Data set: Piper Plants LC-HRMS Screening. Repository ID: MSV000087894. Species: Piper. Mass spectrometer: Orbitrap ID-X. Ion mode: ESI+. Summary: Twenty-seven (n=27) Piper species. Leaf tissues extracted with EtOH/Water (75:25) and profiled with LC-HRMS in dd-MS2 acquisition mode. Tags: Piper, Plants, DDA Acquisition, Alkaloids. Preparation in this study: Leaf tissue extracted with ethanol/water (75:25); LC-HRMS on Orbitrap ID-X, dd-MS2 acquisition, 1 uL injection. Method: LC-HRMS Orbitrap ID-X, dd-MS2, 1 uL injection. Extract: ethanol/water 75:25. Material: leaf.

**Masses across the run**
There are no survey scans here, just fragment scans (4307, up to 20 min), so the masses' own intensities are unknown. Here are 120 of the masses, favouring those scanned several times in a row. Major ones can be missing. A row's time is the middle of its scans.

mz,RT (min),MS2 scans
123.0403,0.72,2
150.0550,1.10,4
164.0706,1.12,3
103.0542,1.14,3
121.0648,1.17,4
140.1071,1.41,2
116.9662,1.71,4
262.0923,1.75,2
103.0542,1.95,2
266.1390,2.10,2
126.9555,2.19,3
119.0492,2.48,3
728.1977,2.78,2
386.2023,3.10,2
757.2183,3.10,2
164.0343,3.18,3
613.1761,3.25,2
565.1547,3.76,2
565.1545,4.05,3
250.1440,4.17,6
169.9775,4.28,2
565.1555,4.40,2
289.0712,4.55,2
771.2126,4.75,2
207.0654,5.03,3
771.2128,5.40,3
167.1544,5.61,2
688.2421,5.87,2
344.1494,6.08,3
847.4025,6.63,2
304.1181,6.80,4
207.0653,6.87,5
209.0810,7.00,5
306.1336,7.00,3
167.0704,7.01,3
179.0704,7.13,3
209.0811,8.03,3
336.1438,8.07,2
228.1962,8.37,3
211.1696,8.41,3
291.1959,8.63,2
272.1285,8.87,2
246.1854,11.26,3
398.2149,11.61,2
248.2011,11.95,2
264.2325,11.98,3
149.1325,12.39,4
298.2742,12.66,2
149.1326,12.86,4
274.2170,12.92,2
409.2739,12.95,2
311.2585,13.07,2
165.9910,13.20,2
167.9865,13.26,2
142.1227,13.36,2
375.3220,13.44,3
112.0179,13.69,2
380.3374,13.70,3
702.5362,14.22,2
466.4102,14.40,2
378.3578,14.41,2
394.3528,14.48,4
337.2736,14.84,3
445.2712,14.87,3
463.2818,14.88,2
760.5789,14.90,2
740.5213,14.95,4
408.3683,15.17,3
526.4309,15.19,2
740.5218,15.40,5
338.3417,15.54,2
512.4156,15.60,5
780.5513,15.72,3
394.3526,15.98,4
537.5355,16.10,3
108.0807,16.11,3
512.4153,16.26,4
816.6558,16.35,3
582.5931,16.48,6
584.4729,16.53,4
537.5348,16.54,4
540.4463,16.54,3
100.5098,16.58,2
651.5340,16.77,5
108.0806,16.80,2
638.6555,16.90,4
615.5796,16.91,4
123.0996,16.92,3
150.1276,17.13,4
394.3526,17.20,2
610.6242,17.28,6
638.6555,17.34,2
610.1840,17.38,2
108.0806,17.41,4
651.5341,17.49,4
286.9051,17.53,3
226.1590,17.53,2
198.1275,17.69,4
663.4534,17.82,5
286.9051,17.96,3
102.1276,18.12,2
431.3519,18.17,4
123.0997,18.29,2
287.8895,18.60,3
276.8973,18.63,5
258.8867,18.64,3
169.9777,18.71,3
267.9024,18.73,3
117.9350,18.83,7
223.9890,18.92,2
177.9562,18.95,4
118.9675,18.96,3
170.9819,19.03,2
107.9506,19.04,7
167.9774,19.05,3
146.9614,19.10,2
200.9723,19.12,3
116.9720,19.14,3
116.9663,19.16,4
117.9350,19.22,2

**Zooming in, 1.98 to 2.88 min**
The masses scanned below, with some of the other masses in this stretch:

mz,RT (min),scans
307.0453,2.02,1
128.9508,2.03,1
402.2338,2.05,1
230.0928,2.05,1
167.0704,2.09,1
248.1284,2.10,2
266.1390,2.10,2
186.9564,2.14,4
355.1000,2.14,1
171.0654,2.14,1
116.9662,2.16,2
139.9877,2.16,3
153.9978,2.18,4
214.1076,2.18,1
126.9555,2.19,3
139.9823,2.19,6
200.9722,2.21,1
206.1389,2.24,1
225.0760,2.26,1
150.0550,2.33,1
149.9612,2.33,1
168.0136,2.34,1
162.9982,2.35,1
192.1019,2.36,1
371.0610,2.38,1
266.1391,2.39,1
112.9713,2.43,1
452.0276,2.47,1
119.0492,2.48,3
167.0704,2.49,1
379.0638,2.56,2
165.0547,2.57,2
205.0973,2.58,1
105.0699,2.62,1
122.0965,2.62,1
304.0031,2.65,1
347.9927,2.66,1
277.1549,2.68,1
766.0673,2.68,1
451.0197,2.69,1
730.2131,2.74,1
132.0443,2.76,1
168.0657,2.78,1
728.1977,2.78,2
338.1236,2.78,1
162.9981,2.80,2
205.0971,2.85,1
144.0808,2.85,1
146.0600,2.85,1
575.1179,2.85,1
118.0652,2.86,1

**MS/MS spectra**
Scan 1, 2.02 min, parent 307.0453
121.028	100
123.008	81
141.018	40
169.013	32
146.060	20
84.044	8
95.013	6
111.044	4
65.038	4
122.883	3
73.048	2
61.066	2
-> Ion C14H11O8+, likely [M+H]+ of C14H10O8; structure open.
Peak assignments: 95.013 = C5H3O2+; 111.044 = C6H7O2+; 121.028 = C7H5O2+; 141.018 = C6H5O4+; 169.013 = C7H5O5+

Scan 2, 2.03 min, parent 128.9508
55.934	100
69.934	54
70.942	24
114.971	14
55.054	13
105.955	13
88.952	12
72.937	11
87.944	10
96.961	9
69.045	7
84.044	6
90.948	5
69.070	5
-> Reads as inorganic or metal-containing ion.

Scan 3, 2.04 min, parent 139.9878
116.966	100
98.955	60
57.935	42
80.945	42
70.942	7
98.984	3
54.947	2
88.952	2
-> Reads as inorganic or metal-containing ion.

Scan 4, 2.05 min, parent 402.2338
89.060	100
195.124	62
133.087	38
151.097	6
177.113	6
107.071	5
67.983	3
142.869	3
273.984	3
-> Fragments with one fitting formula: 107.071 C4H11O3+, 89.060 C4H9O2+.

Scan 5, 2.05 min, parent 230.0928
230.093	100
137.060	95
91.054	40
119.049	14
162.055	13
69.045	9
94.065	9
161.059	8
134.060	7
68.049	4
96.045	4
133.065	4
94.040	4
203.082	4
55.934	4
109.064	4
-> Formula candidates: C12H12N3O2+ 0.73. If right, neutral C12H11N3O2, [M+H]+. If C12H12N3O2+: fragments: 162.055 C9H8NO2+, 161.059 C10H9O2+, 137.060 C8H9O2+, 134.060 C8H8NO+, 133.065 C9H9O+, 119.049 C8H7O+, 96.045 C5H6NO+, 94.065 C6H8N+, 94.040 C4H4N3+, 91.054 C7H7+, 69.045 C3H5N2+, 68.049 C4H6N+.

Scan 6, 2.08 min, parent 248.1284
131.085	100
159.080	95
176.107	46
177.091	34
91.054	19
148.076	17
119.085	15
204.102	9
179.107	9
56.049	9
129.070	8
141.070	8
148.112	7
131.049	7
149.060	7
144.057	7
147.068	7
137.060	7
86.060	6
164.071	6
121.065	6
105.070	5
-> Ion C14H18NO3+, likely [M+H]+ of C14H17NO3; structure open.
Peak assignments: 56.049 = C3H6N+; 86.060 = C4H8NO+; 91.054 = C7H7+; 105.070 = C8H9+; 119.085 = C9H11+; 121.065 = C8H9O+; 129.070 = C10H9+; 131.049 = C9H7O+; 131.085 = C10H11+; 137.060 = C8H9O2+; 141.070 = C11H9+; 148.076 = C9H10NO+; 148.112 = C10H14N+; 149.060 = C9H9O2+; 159.080 = C11H11O+; 164.071 = C9H10NO2+; 176.107 = C11H14NO+; 177.091 = C11H13O2+; 179.107 = C11H15O2+; 204.102 = C12H14NO2+

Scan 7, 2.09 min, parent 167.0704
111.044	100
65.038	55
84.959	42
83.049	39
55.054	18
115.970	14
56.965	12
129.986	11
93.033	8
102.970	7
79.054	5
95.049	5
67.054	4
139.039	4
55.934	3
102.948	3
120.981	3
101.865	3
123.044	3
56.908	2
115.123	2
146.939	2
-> Ion C9H11O3+, likely [M+H]+ of C9H10O3; structure open.
Ranked candidates for C9H10O3 [M+H]+: 3-Ethoxy-4-hydroxybenzaldehyde, CCOc1cc(C=O)ccc1O (11%); not listed (89%)
Peak assignments: 55.054 = C4H7+; 65.038 = C5H5+; 67.054 = C5H7+; 79.054 = C6H7+; 83.049 = C5H7O+; 93.033 = C6H5O+; 95.049 = C6H7O+; 111.044 = C6H7O2+

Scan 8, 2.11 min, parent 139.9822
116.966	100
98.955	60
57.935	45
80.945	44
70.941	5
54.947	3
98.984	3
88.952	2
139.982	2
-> Reads as inorganic or metal-containing ion.

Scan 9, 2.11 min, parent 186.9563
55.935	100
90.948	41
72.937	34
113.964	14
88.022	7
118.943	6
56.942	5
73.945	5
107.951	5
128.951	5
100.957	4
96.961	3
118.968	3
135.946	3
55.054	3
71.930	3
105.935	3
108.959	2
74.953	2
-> Reads as inorganic or metal-containing ion.

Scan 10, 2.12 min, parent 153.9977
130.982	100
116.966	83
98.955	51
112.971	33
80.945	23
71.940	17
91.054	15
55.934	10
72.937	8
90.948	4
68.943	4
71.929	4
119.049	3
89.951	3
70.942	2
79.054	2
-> Reads as inorganic or metal-containing ion.

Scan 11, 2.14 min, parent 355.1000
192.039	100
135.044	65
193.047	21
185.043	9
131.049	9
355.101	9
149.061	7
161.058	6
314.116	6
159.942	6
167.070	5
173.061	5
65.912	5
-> [M+Na]+ of C14H20O9; a weak lead is Leonuriside A, COc1cc(O)cc(OC)c1OC1OC(CO)C(O)C(O)C1O or something close to it.
Ranked candidates for C14H20O9 [M+Na]+: Leonuriside A, COc1cc(O)cc(OC)c1OC1OC(CO)C(O)C(O)C1O (13%); Koaburaside, COc1cc(OC2OC(CO)C(O)C(O)C2O)cc(OC)c1O (4%); COc1ccc(O)c(OC2OC(CO)C(O)C(O)C2O)c1OC (4%); not listed (79%)
Peak assignments: 131.049 = C9H7O+; 135.044 = C8H7O2+; 167.070 = C9H11O3+; 192.039 = C8H9NaO4+•; 193.047 = C8H10NaO4+; 355.101 = C14H20NaO9+ (precursor)

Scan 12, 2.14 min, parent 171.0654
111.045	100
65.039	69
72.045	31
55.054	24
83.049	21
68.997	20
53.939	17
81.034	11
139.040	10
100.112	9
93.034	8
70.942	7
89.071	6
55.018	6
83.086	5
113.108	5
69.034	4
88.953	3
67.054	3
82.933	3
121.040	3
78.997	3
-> Ion C8H11O4+, likely [M+H]+ of C8H10O4; structure open.
Peak assignments: 55.018 = C3H3O+; 55.054 = C4H7+; 65.039 = C5H5+; 68.997 = C3HO2+; 81.034 = C5H5O+; 83.049 = C5H7O+; 83.086 = C6H11+; 93.034 = C6H5O+; 111.045 = C6H7O2+

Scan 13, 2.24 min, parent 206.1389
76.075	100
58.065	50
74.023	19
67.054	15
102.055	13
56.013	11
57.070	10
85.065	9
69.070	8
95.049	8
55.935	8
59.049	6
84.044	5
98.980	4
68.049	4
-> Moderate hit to Dexpanthenol, CC(C)(CO)C(O)C(=O)NCCCO; C9H19NO4 as [M+H]+. The formula is firmer than the structure.
Peak assignments: 56.013 = C2H2NO+; 57.070 = C4H9+; 58.065 = C3H8N+; 59.049 = C3H7O+; 67.054 = C5H7+; 69.070 = C5H9+; 74.023 = C2H4NO2+; 76.075 = C3H10NO+; 84.044 = C4H6NO+; 85.065 = C5H9O+; 95.049 = C6H7O+; 102.055 = C4H8NO2+

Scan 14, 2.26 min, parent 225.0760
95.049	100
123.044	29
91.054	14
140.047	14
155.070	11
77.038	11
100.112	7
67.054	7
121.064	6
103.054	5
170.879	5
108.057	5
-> Ion C11H13O5+, likely [M+H]+ of C11H12O5; structure open.
Ranked candidates for C11H12O5 [M+H]+: COc1cc(C=O)cc(OC)c1OC(C)=O (30%); not listed (70%)
Peak assignments: 67.054 = C5H7+; 77.038 = C6H5+; 91.054 = C7H7+; 95.049 = C6H7O+; 103.054 = C8H7+; 121.064 = C8H9O+; 123.044 = C7H7O2+; 140.047 = C7H8O3+•; 155.070 = C8H11O3+

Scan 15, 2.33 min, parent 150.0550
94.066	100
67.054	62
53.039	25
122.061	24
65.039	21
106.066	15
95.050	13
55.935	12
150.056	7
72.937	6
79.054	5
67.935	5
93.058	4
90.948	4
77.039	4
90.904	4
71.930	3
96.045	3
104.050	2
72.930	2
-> Pyridoxal, C8H9NO3, [M+H-H2O]+, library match (level 2). SMILES Cc1ncc(CO)c(C=O)c1O.
Peak assignments: 53.039 = C4H5+; 65.039 = C5H5+; 67.054 = C5H7+; 79.054 = C6H7+; 94.066 = C6H8N+; 95.050 = C6H7O+; 96.045 = C5H6NO+; 106.066 = C7H8N+; 122.061 = C7H8NO+; 150.056 = C8H8NO2+ (precursor)

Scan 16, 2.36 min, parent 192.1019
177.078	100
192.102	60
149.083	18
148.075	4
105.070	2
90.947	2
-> Ion formula C11H14NO2+; adduct and structure open.
Peak assignments: 149.083 = C9H11NO+•; 177.078 = C10H11NO2+•; 192.102 = C11H14NO2+ (precursor)

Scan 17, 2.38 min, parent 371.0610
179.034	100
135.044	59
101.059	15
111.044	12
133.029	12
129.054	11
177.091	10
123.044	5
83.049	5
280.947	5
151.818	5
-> Ion formula C15H15O11+; adduct and structure open.
Peak assignments: 83.049 = C5H7O+; 101.059 = C5H9O2+; 111.044 = C6H7O2+; 123.044 = C7H7O2+; 129.054 = C6H9O3+; 133.029 = C8H5O2+; 135.044 = C8H7O2+; 177.091 = C11H13O2+; 179.034 = C9H7O4+

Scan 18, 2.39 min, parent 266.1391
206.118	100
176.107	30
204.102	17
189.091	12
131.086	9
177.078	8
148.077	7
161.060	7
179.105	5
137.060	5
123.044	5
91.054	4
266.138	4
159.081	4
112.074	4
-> Ion formula C14H20NO4+; adduct and structure open.
Peak assignments: 91.054 = C7H7+; 123.044 = C7H7O2+; 131.086 = C10H11+; 137.060 = C8H9O2+; 161.060 = C10H9O2+; 176.107 = C11H14NO+; 189.091 = C12H13O2+; 204.102 = C12H14NO2+; 206.118 = C12H16NO2+; 266.138 = C14H20NO4+ (precursor)

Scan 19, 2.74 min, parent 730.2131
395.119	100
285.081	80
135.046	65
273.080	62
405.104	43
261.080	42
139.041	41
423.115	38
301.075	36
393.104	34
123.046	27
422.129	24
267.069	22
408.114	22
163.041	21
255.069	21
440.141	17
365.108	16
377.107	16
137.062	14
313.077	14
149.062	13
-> Best ion formula, uncertain: C38H36NO14+.
Peak assignments: 273.080 = C8H17O10+; 285.081 = C9H17O10+; 301.075 = C9H17O11+; 313.077 = C10H17O11+; 365.108 = C14H21O11+; 377.107 = C15H21O11+; 393.104 = C18H19NO9+•; 395.119 = C15H23O12+; 405.104 = C19H19NO9+•; 422.129 = C16H24NO12+; 423.115 = C19H21NO10+•; 440.141 = C31H20O3+•

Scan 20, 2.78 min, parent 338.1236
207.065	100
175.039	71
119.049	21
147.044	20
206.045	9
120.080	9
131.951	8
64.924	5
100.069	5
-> Ion formula C16H20NO7+; adduct and structure open.
Peak assignments: 119.049 = C8H7O+; 120.080 = C8H10N+; 147.044 = C9H7O2+; 175.039 = C10H7O3+; 207.065 = C11H11O4+

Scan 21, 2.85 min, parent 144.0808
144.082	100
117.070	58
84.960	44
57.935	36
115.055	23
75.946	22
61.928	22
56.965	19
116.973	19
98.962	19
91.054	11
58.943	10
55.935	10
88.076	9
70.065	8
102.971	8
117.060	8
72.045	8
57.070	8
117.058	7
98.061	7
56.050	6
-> Ion formula C10H10N+; adduct and structure open. May be an in-source fragment.

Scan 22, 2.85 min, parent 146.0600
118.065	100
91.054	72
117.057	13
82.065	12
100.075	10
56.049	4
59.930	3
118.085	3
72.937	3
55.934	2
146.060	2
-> Ion formula C9H8NO+; adduct and structure open. May be an in-source fragment.
Peak assignments: 91.054 = C7H7+; 117.057 = C8H7N+•; 118.065 = C8H8N+; 146.060 = C9H8NO+ (precursor)

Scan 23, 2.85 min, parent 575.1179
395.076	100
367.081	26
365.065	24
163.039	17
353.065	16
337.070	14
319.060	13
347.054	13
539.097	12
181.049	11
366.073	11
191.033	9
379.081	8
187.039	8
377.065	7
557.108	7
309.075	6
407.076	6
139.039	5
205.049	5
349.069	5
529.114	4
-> Ion formula C30H23O12+; adduct and structure open.
Peak assignments: 139.039 = C7H7O3+; 163.039 = C9H7O3+; 181.049 = C9H9O4+; 187.039 = C11H7O3+; 191.033 = C10H7O4+; 205.049 = C11H9O4+; 309.075 = C18H13O5+; 319.060 = C19H11O5+; 337.070 = C19H13O6+; 347.054 = C20H11O6+; 349.069 = C20H13O6+; 353.065 = C19H13O7+; 365.065 = C20H13O7+; 366.073 = C20H14O7+•; 367.081 = C20H15O7+; 377.065 = C21H13O7+; 379.081 = C21H15O7+; 395.076 = C21H15O8+; 407.076 = C22H15O8+; 529.114 = C29H21O10+; 539.097 = C30H19O10+; 557.108 = C30H21O11+

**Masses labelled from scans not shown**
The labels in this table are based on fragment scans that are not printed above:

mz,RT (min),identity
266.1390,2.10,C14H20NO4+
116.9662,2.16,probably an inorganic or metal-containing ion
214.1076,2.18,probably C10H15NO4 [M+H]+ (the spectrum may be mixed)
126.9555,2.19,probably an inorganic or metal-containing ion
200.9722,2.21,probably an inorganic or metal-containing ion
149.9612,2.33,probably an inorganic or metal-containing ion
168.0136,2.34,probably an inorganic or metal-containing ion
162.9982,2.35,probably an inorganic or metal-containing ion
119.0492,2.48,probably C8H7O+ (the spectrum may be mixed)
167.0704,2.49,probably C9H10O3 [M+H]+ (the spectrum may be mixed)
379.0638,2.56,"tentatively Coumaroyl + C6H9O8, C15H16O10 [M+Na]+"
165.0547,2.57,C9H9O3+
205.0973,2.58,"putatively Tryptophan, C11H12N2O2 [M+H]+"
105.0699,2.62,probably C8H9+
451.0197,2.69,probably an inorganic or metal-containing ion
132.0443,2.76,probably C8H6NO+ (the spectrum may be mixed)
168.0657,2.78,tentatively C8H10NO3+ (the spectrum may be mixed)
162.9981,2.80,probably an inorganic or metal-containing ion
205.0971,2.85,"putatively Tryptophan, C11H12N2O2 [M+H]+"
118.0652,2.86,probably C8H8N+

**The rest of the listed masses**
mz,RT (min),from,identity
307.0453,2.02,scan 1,probably C14H10O8 [M+H]+
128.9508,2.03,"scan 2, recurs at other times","probably an inorganic or metal-containing ion (perhaps background, or a peak's tail)"
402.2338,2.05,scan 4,unknown
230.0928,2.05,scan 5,unknown
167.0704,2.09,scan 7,probably C9H10O3 [M+H]+
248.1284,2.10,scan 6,probably C14H17NO3 [M+H]+
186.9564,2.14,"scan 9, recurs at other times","probably an inorganic or metal-containing ion (perhaps background, or a peak's tail)"
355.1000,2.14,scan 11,"tentatively Leonuriside A or an isomer, C14H20O9 [M+Na]+"
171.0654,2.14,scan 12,probably C8H10O4 [M+H]+
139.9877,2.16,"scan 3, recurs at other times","probably an inorganic or metal-containing ion (perhaps background, or a peak's tail)"
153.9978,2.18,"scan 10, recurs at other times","probably an inorganic or metal-containing ion (perhaps background, or a peak's tail)"
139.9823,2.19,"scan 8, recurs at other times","probably an inorganic or metal-containing ion (perhaps background, or a peak's tail)"
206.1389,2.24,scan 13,"tentatively Dexpanthenol or an isomer, C9H19NO4 [M+H]+"
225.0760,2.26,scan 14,probably C11H12O5 [M+H]+
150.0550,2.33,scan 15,"putatively Pyridoxal, C8H9NO3 [M+H-H2O]+"
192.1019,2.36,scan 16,C11H14NO2+
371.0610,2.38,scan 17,C15H15O11+
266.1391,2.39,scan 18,C14H20NO4+
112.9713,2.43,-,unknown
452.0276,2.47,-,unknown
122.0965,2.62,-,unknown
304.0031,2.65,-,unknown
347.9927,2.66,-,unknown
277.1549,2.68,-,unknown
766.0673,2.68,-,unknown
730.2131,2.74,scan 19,tentatively C38H36NO14+
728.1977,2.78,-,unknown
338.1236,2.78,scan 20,C16H20NO7+
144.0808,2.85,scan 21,probably C10H10N+
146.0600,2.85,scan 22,C9H8NO+
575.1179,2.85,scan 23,C30H23O12+